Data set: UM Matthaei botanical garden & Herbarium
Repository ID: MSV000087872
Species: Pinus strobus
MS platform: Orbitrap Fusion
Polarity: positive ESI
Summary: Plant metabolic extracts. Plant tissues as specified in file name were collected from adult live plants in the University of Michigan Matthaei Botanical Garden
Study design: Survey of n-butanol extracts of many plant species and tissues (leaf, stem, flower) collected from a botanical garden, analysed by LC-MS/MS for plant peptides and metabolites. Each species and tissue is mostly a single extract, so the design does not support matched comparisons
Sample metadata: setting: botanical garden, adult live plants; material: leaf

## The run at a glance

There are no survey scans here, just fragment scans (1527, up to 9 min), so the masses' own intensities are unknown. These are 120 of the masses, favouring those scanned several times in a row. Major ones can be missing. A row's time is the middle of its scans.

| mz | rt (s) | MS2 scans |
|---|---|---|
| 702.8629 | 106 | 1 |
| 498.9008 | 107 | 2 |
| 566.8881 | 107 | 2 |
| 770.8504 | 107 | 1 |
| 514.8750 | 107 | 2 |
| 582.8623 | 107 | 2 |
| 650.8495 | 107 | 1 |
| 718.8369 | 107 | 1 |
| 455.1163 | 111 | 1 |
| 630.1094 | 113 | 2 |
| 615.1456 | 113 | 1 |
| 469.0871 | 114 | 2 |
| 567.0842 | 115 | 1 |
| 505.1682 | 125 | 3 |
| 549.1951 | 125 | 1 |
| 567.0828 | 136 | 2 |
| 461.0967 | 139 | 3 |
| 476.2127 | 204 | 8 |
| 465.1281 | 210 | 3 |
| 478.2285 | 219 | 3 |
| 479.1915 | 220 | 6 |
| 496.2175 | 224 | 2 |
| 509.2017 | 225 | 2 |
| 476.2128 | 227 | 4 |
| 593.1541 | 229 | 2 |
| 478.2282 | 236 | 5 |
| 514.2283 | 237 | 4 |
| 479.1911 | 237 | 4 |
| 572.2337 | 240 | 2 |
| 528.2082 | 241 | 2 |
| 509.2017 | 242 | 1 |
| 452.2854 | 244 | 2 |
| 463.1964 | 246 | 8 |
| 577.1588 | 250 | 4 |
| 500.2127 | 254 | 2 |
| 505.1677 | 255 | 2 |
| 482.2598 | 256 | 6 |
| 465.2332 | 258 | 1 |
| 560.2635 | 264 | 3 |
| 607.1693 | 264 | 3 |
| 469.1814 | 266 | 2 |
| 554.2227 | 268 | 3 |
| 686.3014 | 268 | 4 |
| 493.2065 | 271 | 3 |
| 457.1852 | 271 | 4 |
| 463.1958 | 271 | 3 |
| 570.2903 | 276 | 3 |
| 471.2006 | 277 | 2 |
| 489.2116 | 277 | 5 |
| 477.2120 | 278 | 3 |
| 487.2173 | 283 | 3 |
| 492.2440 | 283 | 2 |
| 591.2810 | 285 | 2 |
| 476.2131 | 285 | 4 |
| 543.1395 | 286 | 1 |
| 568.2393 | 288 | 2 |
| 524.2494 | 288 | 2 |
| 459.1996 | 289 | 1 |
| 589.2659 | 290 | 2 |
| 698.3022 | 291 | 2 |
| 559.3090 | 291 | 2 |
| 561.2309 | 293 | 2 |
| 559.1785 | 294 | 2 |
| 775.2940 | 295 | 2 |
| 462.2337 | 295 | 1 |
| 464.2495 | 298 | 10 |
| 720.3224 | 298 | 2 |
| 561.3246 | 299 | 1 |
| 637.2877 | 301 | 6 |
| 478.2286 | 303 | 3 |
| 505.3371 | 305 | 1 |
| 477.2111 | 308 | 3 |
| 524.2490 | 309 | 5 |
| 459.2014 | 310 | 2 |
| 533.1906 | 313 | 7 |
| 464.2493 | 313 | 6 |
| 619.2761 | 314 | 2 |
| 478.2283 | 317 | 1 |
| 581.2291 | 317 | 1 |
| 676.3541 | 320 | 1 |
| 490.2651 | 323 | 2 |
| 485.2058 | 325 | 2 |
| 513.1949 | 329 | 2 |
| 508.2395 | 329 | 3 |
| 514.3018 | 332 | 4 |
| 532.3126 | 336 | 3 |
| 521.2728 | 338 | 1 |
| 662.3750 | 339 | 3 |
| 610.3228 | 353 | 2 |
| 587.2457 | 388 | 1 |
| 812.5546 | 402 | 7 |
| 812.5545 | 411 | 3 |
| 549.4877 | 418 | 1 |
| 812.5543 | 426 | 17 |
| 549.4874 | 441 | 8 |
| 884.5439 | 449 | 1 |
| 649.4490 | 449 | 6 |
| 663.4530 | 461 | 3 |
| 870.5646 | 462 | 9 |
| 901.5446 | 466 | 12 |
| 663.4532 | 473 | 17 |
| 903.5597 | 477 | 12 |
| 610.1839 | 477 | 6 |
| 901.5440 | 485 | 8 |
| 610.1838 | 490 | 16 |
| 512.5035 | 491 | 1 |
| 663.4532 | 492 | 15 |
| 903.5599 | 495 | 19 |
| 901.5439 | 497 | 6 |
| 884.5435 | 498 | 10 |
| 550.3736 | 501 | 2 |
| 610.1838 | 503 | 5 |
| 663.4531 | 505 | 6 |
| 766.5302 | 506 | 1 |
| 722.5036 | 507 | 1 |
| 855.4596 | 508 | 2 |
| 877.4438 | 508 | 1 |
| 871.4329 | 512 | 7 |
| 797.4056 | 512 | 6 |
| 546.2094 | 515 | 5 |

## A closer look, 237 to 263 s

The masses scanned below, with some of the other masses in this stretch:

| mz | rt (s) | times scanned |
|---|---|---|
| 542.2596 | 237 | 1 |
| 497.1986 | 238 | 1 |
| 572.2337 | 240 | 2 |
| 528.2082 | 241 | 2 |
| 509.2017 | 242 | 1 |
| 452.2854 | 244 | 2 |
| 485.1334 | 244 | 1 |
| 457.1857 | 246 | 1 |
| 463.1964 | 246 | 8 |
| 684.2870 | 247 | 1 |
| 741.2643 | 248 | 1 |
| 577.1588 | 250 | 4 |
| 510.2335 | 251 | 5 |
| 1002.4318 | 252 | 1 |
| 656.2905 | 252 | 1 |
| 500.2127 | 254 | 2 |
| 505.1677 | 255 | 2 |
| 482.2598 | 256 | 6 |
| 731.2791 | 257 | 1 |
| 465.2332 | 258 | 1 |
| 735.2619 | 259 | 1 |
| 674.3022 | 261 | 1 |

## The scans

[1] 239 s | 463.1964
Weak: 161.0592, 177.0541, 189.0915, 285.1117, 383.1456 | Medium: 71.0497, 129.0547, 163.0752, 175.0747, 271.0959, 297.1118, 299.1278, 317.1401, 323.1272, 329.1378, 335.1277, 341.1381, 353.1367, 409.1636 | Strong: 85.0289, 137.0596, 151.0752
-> Best ion formula, uncertain: C24H31O9+. Estimated probability 0.81.
Peak assignments:
71.0497: C4H7O+
85.0289: C4H5O2+
129.0547: C6H9O3+
137.0596: C8H9O2+
151.0752: C9H11O2+
161.0592: C10H9O2+
163.0752: C10H11O2+
175.0747: C11H11O2+
177.0541: C10H9O3+
189.0915: C12H13O2+
271.0959: C16H15O4+
285.1117: C17H17O4+
297.1118: C18H17O4+
299.1278: C18H19O4+
317.1401: C18H21O5+
329.1378: C19H21O5+
335.1277: C21H19O4+
341.1381: C20H21O5+
409.1636: C24H25O6+

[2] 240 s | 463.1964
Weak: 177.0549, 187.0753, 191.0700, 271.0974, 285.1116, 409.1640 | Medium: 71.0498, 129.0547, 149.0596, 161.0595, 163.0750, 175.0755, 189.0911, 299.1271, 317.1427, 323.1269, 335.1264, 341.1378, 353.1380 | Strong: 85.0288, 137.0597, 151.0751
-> Best ion formula, uncertain: C24H31O9+. Estimated probability 0.81.
Peak assignments:
71.0498: C4H7O+
85.0288: C4H5O2+
129.0547: C6H9O3+
137.0597: C8H9O2+
149.0596: C9H9O2+
151.0751: C9H11O2+
161.0595: C10H9O2+
163.0750: C10H11O2+
175.0755: C11H11O2+
177.0549: C10H9O3+
187.0753: C12H11O2+
189.0911: C12H13O2+
191.0700: C11H11O3+
271.0974: C16H15O4+
285.1116: C17H17O4+
299.1271: C18H19O4+
335.1264: C21H19O4+
341.1378: C20H21O5+
353.1380: C21H21O5+
409.1640: C24H25O6+

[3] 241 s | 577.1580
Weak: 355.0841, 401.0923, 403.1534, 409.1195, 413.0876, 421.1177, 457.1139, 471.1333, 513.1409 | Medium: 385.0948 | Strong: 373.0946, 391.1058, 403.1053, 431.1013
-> Best ion formula, uncertain: C27H29O14+. A better scan would help confirm this.

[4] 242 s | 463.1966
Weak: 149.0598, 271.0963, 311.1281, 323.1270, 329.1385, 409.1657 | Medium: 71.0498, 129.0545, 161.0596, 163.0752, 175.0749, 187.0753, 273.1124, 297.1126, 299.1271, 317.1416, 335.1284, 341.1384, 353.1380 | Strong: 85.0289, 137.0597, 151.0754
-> Best ion formula, uncertain: C24H31O9+. Estimated probability 0.81.
Peak assignments:
71.0498: C4H7O+
85.0289: C4H5O2+
129.0545: C6H9O3+
137.0597: C8H9O2+
149.0598: C9H9O2+
151.0754: C9H11O2+
161.0596: C10H9O2+
163.0752: C10H11O2+
175.0749: C11H11O2+
187.0753: C12H11O2+
271.0963: C16H15O4+
273.1124: C16H17O4+
297.1126: C18H17O4+
299.1271: C18H19O4+
311.1281: C19H19O4+
329.1385: C19H21O5+
335.1284: C21H19O4+
341.1384: C20H21O5+
353.1380: C21H21O5+
409.1657: C24H25O6+

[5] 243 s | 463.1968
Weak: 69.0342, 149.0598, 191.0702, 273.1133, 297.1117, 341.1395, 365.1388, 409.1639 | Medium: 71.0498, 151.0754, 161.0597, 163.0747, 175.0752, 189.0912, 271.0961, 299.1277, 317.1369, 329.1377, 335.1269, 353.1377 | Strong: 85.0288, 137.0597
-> Best ion formula, uncertain: C24H31O9+. Estimated probability 0.81.
Peak assignments:
69.0342: C4H5O+
71.0498: C4H7O+
85.0288: C4H5O2+
137.0597: C8H9O2+
149.0598: C9H9O2+
151.0754: C9H11O2+
161.0597: C10H9O2+
163.0747: C10H11O2+
175.0752: C11H11O2+
189.0912: C12H13O2+
191.0702: C11H11O3+
271.0961: C16H15O4+
273.1133: C16H17O4+
297.1117: C18H17O4+
299.1277: C18H19O4+
329.1377: C19H21O5+
335.1269: C21H19O4+
341.1395: C20H21O5+
353.1377: C21H21O5+
365.1388: C22H21O5+
409.1639: C24H25O6+

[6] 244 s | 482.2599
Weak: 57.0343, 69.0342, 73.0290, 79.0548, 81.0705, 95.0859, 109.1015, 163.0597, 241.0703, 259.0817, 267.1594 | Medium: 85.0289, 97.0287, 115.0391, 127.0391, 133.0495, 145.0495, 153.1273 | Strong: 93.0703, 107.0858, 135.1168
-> Likely formula C21H36O11 ([M+NH4]+, ion C21H40NO11+). Estimated probability 1.00. Likely class: Prenol lipids.
Peak assignments:
73.0290: C3H5O2+
81.0705: C6H9+
85.0289: C4H5O2+
93.0703: C7H9+
95.0859: C7H11+
97.0287: C5H5O2+
107.0858: C8H11+
109.1015: C8H13+
115.0391: C5H7O3+
127.0391: C6H7O3+
133.0495: C5H9O4+
135.1168: C10H15+
145.0495: C6H9O4+
153.1273: C10H17O+
163.0597: C6H11O5+

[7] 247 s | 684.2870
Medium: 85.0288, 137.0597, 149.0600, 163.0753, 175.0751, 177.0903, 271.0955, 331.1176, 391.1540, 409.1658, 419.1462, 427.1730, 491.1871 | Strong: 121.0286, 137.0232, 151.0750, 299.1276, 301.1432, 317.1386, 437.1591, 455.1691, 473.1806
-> Best ion formula, uncertain: C32H46NO15+. Estimated probability 0.59.
Peak assignments:
85.0288: C4H5O2+
121.0286: C7H5O2+
137.0232: C7H5O3+
137.0597: C8H9O2+
149.0600: C9H9O2+
151.0750: C9H11O2+
163.0753: C10H11O2+
175.0751: C11H11O2+
177.0903: C11H13O2+
271.0955: C16H15O4+
299.1276: C18H19O4+
301.1432: C18H21O4+
317.1386: C18H21O5+
331.1176: C18H19O6+
473.1806: C25H29O9+

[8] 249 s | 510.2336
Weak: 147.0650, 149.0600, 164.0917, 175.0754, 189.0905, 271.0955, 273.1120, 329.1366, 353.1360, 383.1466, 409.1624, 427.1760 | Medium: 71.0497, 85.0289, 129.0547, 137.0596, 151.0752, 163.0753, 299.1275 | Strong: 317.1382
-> Level 3: C25H32O10 | [M+NH4]+ | Massonianoside B or isomer | COc1cc(C2Oc3c(O)cc(CCCO)cc3C2CO)ccc1OC1OC(C)C(O)C(O)C1O. Compound class: Phenylpropanoids and polyketides > 2-arylbenzofuran flavonoids.
Peak assignments:
71.0497: C4H7O+
85.0289: C4H5O2+
129.0547: C6H9O3+
137.0596: C8H9O2+
147.0650: C6H11O4+
149.0600: C9H9O2+
151.0752: C9H11O2+
163.0753: C10H11O2+
164.0917: C6H14NO4+
175.0754: C11H11O2+
189.0905: C12H13O2+
271.0955: C16H15O4+
273.1120: C16H17O4+
299.1275: C18H19O4+
317.1382: C18H21O5+

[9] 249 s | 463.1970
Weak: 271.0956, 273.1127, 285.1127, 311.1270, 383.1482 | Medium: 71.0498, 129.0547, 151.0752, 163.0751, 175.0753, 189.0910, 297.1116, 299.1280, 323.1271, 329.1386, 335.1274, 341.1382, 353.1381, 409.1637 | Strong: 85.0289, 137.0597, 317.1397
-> Best ion formula, uncertain: C24H31O9+. Estimated probability 0.81.
Peak assignments:
71.0498: C4H7O+
85.0289: C4H5O2+
129.0547: C6H9O3+
137.0597: C8H9O2+
151.0752: C9H11O2+
163.0751: C10H11O2+
175.0753: C11H11O2+
189.0910: C12H13O2+
271.0956: C16H15O4+
273.1127: C16H17O4+
285.1127: C17H17O4+
297.1116: C18H17O4+
299.1280: C18H19O4+
311.1270: C19H19O4+
317.1397: C18H21O5+
329.1386: C19H21O5+
335.1274: C21H19O4+
341.1382: C20H21O5+
353.1381: C21H21O5+
383.1482: C22H23O6+
409.1637: C24H25O6+

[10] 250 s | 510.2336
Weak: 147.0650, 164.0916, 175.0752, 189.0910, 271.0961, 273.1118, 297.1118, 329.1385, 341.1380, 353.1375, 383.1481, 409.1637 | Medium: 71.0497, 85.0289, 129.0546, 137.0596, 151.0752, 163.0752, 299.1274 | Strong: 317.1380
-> C25H32O10, [M+NH4]+: Massonianoside B or an isomer (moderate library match). c1(O)cc(CCCO)cc2c1OC(c1ccc(OC3OC(C)C(O)C(O)C3O)c(OC)c1)C2CO. Belongs to Phenylpropanoids and polyketides / 2-arylbenzofuran flavonoids.
Peak assignments:
71.0497: C4H7O+
85.0289: C4H5O2+
129.0546: C6H9O3+
137.0596: C8H9O2+
147.0650: C6H11O4+
151.0752: C9H11O2+
163.0752: C10H11O2+
164.0916: C6H14NO4+
175.0752: C11H11O2+
189.0910: C12H13O2+
271.0961: C16H15O4+
273.1118: C16H17O4+
299.1274: C18H19O4+
317.1380: C18H21O5+

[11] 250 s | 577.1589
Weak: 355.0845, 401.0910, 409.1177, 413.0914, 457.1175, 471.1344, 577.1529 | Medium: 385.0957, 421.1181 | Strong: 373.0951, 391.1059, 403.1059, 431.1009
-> Losses from the precursor: C6H10O4 to 431.1009. Ranked ion formulas (unconfirmed): C24H35O12P2+, score 0.47; C24H33O14S+, score 0.36.

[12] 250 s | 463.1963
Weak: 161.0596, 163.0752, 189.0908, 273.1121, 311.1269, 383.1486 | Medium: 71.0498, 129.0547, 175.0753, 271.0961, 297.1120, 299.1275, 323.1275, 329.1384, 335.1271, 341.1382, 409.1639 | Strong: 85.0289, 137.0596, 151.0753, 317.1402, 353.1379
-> Best ion formula, uncertain: C24H31O9+. Estimated probability 0.81.
Peak assignments:
71.0498: C4H7O+
85.0289: C4H5O2+
129.0547: C6H9O3+
137.0596: C8H9O2+
151.0753: C9H11O2+
161.0596: C10H9O2+
163.0752: C10H11O2+
175.0753: C11H11O2+
189.0908: C12H13O2+
271.0961: C16H15O4+
273.1121: C16H17O4+
297.1120: C18H17O4+
299.1275: C18H19O4+
311.1269: C19H19O4+
317.1402: C18H21O5+
329.1384: C19H21O5+
335.1271: C21H19O4+
341.1382: C20H21O5+
353.1379: C21H21O5+
383.1486: C22H23O6+
409.1639: C24H25O6+

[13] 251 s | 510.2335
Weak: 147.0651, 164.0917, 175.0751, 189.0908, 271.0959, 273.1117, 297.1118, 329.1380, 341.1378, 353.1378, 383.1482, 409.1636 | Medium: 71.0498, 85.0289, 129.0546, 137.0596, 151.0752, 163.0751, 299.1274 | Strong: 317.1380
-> C25H32O10, [M+NH4]+: Massonianoside B or an isomer (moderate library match). COc1cc(C2Oc3c(O)cc(CCCO)cc3C2CO)ccc1OC1OC(C)C(O)C(O)C1O. Compound class: 2-arylbenzofuran flavonoids.
Peak assignments:
71.0498: C4H7O+
85.0289: C4H5O2+
129.0546: C6H9O3+
137.0596: C8H9O2+
147.0651: C6H11O4+
151.0752: C9H11O2+
163.0751: C10H11O2+
164.0917: C6H14NO4+
175.0751: C11H11O2+
189.0908: C12H13O2+
271.0959: C16H15O4+
273.1117: C16H17O4+
299.1274: C18H19O4+
317.1380: C18H21O5+

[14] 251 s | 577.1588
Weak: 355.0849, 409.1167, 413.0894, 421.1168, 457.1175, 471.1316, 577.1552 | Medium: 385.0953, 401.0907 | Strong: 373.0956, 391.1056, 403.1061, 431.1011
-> Best ion formula, uncertain: C27H29O14+. A better scan would help confirm this.

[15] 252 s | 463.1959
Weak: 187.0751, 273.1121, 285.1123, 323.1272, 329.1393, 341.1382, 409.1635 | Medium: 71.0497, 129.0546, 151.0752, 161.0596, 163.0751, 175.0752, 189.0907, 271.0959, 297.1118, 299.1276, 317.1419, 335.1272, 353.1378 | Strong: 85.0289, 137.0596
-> Best ion formula, uncertain: C24H31O9+. Estimated probability 0.81.
Peak assignments:
71.0497: C4H7O+
85.0289: C4H5O2+
129.0546: C6H9O3+
137.0596: C8H9O2+
151.0752: C9H11O2+
161.0596: C10H9O2+
163.0751: C10H11O2+
175.0752: C11H11O2+
187.0751: C12H11O2+
189.0907: C12H13O2+
271.0959: C16H15O4+
273.1121: C16H17O4+
285.1123: C17H17O4+
297.1118: C18H17O4+
299.1276: C18H19O4+
329.1393: C19H21O5+
335.1272: C21H19O4+
341.1382: C20H21O5+
353.1378: C21H21O5+
409.1635: C24H25O6+

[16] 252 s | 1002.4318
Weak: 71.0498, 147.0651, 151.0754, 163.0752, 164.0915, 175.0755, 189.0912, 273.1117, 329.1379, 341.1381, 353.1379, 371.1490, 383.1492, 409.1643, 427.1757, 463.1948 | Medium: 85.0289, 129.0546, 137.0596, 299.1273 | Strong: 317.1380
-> Likely Massonianoside B, COc1cc(C2Oc3c(O)cc(CCCO)cc3C2CO)ccc1OC1OC(C)C(O)C(O)C1O or a close isomer (C25H32O10, [2M+NH4]+). Another ion of the same compound would help confirm this. Estimated probability 0.82.
Peak assignments:
71.0498: C4H7O+
85.0289: C4H5O2+
129.0546: C6H9O3+
137.0596: C8H9O2+
147.0651: C6H11O4+
151.0754: C9H11O2+
163.0752: C10H11O2+
164.0915: C6H14NO4+
299.1273: C18H19O4+
317.1380: C18H21O5+
329.1379: C19H21O5+
353.1379: C21H21O5+
383.1492: C22H23O6+
409.1643: C24H25O6+
427.1757: C24H27O7+
463.1948: C24H31O9+

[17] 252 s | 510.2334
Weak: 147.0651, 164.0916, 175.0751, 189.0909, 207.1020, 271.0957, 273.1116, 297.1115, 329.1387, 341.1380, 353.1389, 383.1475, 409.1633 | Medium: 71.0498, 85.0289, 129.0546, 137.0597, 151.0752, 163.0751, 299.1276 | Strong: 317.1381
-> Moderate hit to Massonianoside B, COc1cc(C2Oc3c(O)cc(CCCO)cc3C2CO)ccc1OC1OC(C)C(O)C(O)C1O; C25H32O10 as [M+NH4]+. The formula is firmer than the structure. (Phenylpropanoids and polyketides / 2-arylbenzofuran flavonoids).
Peak assignments:
71.0498: C4H7O+
85.0289: C4H5O2+
129.0546: C6H9O3+
137.0597: C8H9O2+
147.0651: C6H11O4+
151.0752: C9H11O2+
163.0751: C10H11O2+
164.0916: C6H14NO4+
175.0751: C11H11O2+
189.0909: C12H13O2+
271.0957: C16H15O4+
273.1116: C16H17O4+
299.1276: C18H19O4+
317.1381: C18H21O5+

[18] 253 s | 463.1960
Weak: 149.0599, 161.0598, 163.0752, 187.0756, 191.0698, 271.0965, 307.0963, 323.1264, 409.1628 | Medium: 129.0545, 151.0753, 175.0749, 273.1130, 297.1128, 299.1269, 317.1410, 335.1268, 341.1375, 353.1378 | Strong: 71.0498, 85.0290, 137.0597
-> Best ion formula, uncertain: C24H31O9+. Estimated probability 0.81.
Peak assignments:
71.0498: C4H7O+
85.0290: C4H5O2+
129.0545: C6H9O3+
137.0597: C8H9O2+
149.0599: C9H9O2+
151.0753: C9H11O2+
161.0598: C10H9O2+
163.0752: C10H11O2+
175.0749: C11H11O2+
187.0756: C12H11O2+
191.0698: C11H11O3+
271.0965: C16H15O4+
273.1130: C16H17O4+
297.1128: C18H17O4+
299.1269: C18H19O4+
335.1268: C21H19O4+
341.1375: C20H21O5+
353.1378: C21H21O5+
409.1628: C24H25O6+

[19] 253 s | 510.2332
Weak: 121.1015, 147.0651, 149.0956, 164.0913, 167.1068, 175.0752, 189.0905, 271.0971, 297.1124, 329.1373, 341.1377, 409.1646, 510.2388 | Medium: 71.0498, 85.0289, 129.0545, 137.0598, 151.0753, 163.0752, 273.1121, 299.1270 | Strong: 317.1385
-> Formula C25H32O10, ion [M+NH4]+. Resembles Massonianoside B (COc1cc(C2Oc3c(O)cc(CCCO)cc3C2CO)ccc1OC1OC(C)C(O)C(O)C1O) but not peak for peak; possibly an isomer. Class: Phenylpropanoids and polyketides > 2-arylbenzofuran flavonoids.
Peak assignments:
71.0498: C4H7O+
85.0289: C4H5O2+
129.0545: C6H9O3+
137.0598: C8H9O2+
147.0651: C6H11O4+
151.0753: C9H11O2+
163.0752: C10H11O2+
164.0913: C6H14NO4+
175.0752: C11H11O2+
189.0905: C12H13O2+
271.0971: C16H15O4+
273.1121: C16H17O4+
299.1270: C18H19O4+
317.1385: C18H21O5+
510.2388: C25H36NO10+ precursor

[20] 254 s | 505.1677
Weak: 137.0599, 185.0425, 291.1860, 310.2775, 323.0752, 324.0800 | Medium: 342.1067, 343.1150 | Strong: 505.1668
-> Likely formula C23H30O11 ([M+Na]+, ion C23H30NaO11+). Estimated probability 0.98. Likely class: Stilbenes.
Peak assignments:
137.0599: C8H9O2+
185.0425: C6H10NaO5+
342.1067: C17H19NaO6+•
343.1150: C17H20NaO6+
505.1668: C23H30NaO11+ precursor

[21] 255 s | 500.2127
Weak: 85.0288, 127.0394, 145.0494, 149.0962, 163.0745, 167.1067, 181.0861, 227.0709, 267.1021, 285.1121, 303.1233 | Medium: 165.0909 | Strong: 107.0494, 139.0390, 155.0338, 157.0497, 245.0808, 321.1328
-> Elutes with scan 20, and the two masses fit one molecule, C23H30O11, as [M+Na]+ there and [M+NH4]+ here. So this ion is probably C23H34NO11+.
Peak assignments:
85.0288: C4H5O2+
107.0494: C7H7O+
127.0394: C6H7O3+
139.0390: C7H7O3+
145.0494: C6H9O4+
149.0962: C10H13O+
155.0338: C7H7O4+
157.0497: C7H9O4+
165.0909: C10H13O2+
167.1067: C10H15O2+
227.0709: C14H11O3+
245.0808: C14H13O4+
303.1233: C17H19O5+
321.1328: C17H21O6+

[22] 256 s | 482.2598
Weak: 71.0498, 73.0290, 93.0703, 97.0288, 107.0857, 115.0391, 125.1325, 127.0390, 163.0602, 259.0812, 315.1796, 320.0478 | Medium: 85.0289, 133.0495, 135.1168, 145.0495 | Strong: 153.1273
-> Likely formula C21H36O11 ([M+NH4]+, ion C21H40NO11+). Estimated probability 0.98.
Peak assignments:
71.0498: C4H7O+
73.0290: C3H5O2+
85.0289: C4H5O2+
93.0703: C7H9+
97.0288: C5H5O2+
107.0857: C8H11+
115.0391: C5H7O3+
125.1325: C9H17+
127.0390: C6H7O3+
133.0495: C5H9O4+
135.1168: C10H15+
145.0495: C6H9O4+
153.1273: C10H17O+
315.1796: C16H27O6+

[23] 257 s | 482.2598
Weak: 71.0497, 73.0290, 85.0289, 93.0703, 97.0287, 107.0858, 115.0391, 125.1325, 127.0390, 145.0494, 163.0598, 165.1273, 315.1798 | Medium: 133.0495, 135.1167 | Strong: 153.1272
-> Likely formula C21H36O11 ([M+NH4]+, ion C21H40NO11+). Estimated probability 0.98.
Peak assignments:
85.0289: C4H5O2+
93.0703: C7H9+
97.0287: C5H5O2+
107.0858: C8H11+
115.0391: C5H7O3+
125.1325: C9H17+
127.0390: C6H7O3+
133.0495: C5H9O4+
135.1167: C10H15+
145.0494: C6H9O4+
153.1272: C10H17O+

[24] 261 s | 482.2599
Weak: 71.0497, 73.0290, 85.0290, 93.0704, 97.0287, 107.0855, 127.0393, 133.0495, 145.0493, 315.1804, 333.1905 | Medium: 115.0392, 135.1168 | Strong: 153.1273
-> Likely formula C21H36O11 ([M+NH4]+, ion C21H40NO11+). Estimated probability 0.95.
Peak assignments:
73.0290: C3H5O2+
85.0290: C4H5O2+
97.0287: C5H5O2+
107.0855: C8H11+
115.0392: C5H7O3+
127.0393: C6H7O3+
133.0495: C5H9O4+
135.1168: C10H15+
145.0493: C6H9O4+
153.1273: C10H17O+
315.1804: C16H27O6+
Possible structures for C21H36O11 [M+NH4]+ (probability):
C=CC1(C)CCC(C(C)(C)OC2OC(COC3OCC(O)(CO)C3O)C(O)C(O)C2O)O1, p=0.13
CC1(C)C2CCC(O)(COC3OC(COC4OCC(O)(CO)C4O)C(O)C(O)C3O)C1C2, p=0.04
CC1(C)OC2(C)CCC1CC2OC1OC(COC2OCC(O)(CO)C2O)C(O)C(O)C1O, p=0.04
Linalool oxide D 3-[apiosyl-(1->6)-glucoside], C=CC1(C)CCC(OC2OC(COC3OCC(O)(CO)C3O)C(O)C(O)C2O)C(C)(C)O1, p=0.04
other, p=0.75

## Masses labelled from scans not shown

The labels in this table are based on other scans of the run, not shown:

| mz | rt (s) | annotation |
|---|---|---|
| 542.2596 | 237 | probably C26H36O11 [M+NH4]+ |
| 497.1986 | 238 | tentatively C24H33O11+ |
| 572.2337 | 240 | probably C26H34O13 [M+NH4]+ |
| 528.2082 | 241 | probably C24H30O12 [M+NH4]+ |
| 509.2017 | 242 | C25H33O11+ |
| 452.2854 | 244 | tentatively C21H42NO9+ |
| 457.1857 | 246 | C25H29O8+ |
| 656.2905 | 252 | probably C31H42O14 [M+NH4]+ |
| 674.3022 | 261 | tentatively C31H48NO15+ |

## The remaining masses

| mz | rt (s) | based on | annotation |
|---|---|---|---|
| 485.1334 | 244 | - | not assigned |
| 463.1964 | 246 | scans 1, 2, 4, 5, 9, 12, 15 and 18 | tentatively C24H31O9+ |
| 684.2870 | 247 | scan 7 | tentatively C32H46NO15+ |
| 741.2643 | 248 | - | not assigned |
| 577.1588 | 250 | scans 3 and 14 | tentatively C27H29O14+ |
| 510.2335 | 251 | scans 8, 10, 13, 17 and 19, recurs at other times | tentatively Massonianoside B or an isomer, C25H32O10 [M+NH4]+ (perhaps background, or a peak's tail) |
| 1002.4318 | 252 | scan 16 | likely Massonianoside B or an isomer, C25H32O10 [2M+NH4]+ |
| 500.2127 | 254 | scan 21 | probably C23H30O11 [M+NH4]+ |
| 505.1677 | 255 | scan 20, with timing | probably [M+Na]+ of the molecule that gives 500.2127 (C23H30O11) |
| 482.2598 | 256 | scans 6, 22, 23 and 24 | probably C21H36O11 [M+NH4]+ |
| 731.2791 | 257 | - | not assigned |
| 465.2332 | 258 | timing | probably [M+H]+ of the molecule that gives 482.2598 (C21H36O11) |
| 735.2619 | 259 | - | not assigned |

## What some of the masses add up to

- At 254 s, 2 masses probably come from one molecule, C23H30O11: 500.2127 [M+NH4]+ and 505.1677 [M+Na]+.
- At 256 s, 2 masses probably come from one molecule, C21H36O11: 482.2598 [M+NH4]+ and 465.2332 [M+H]+.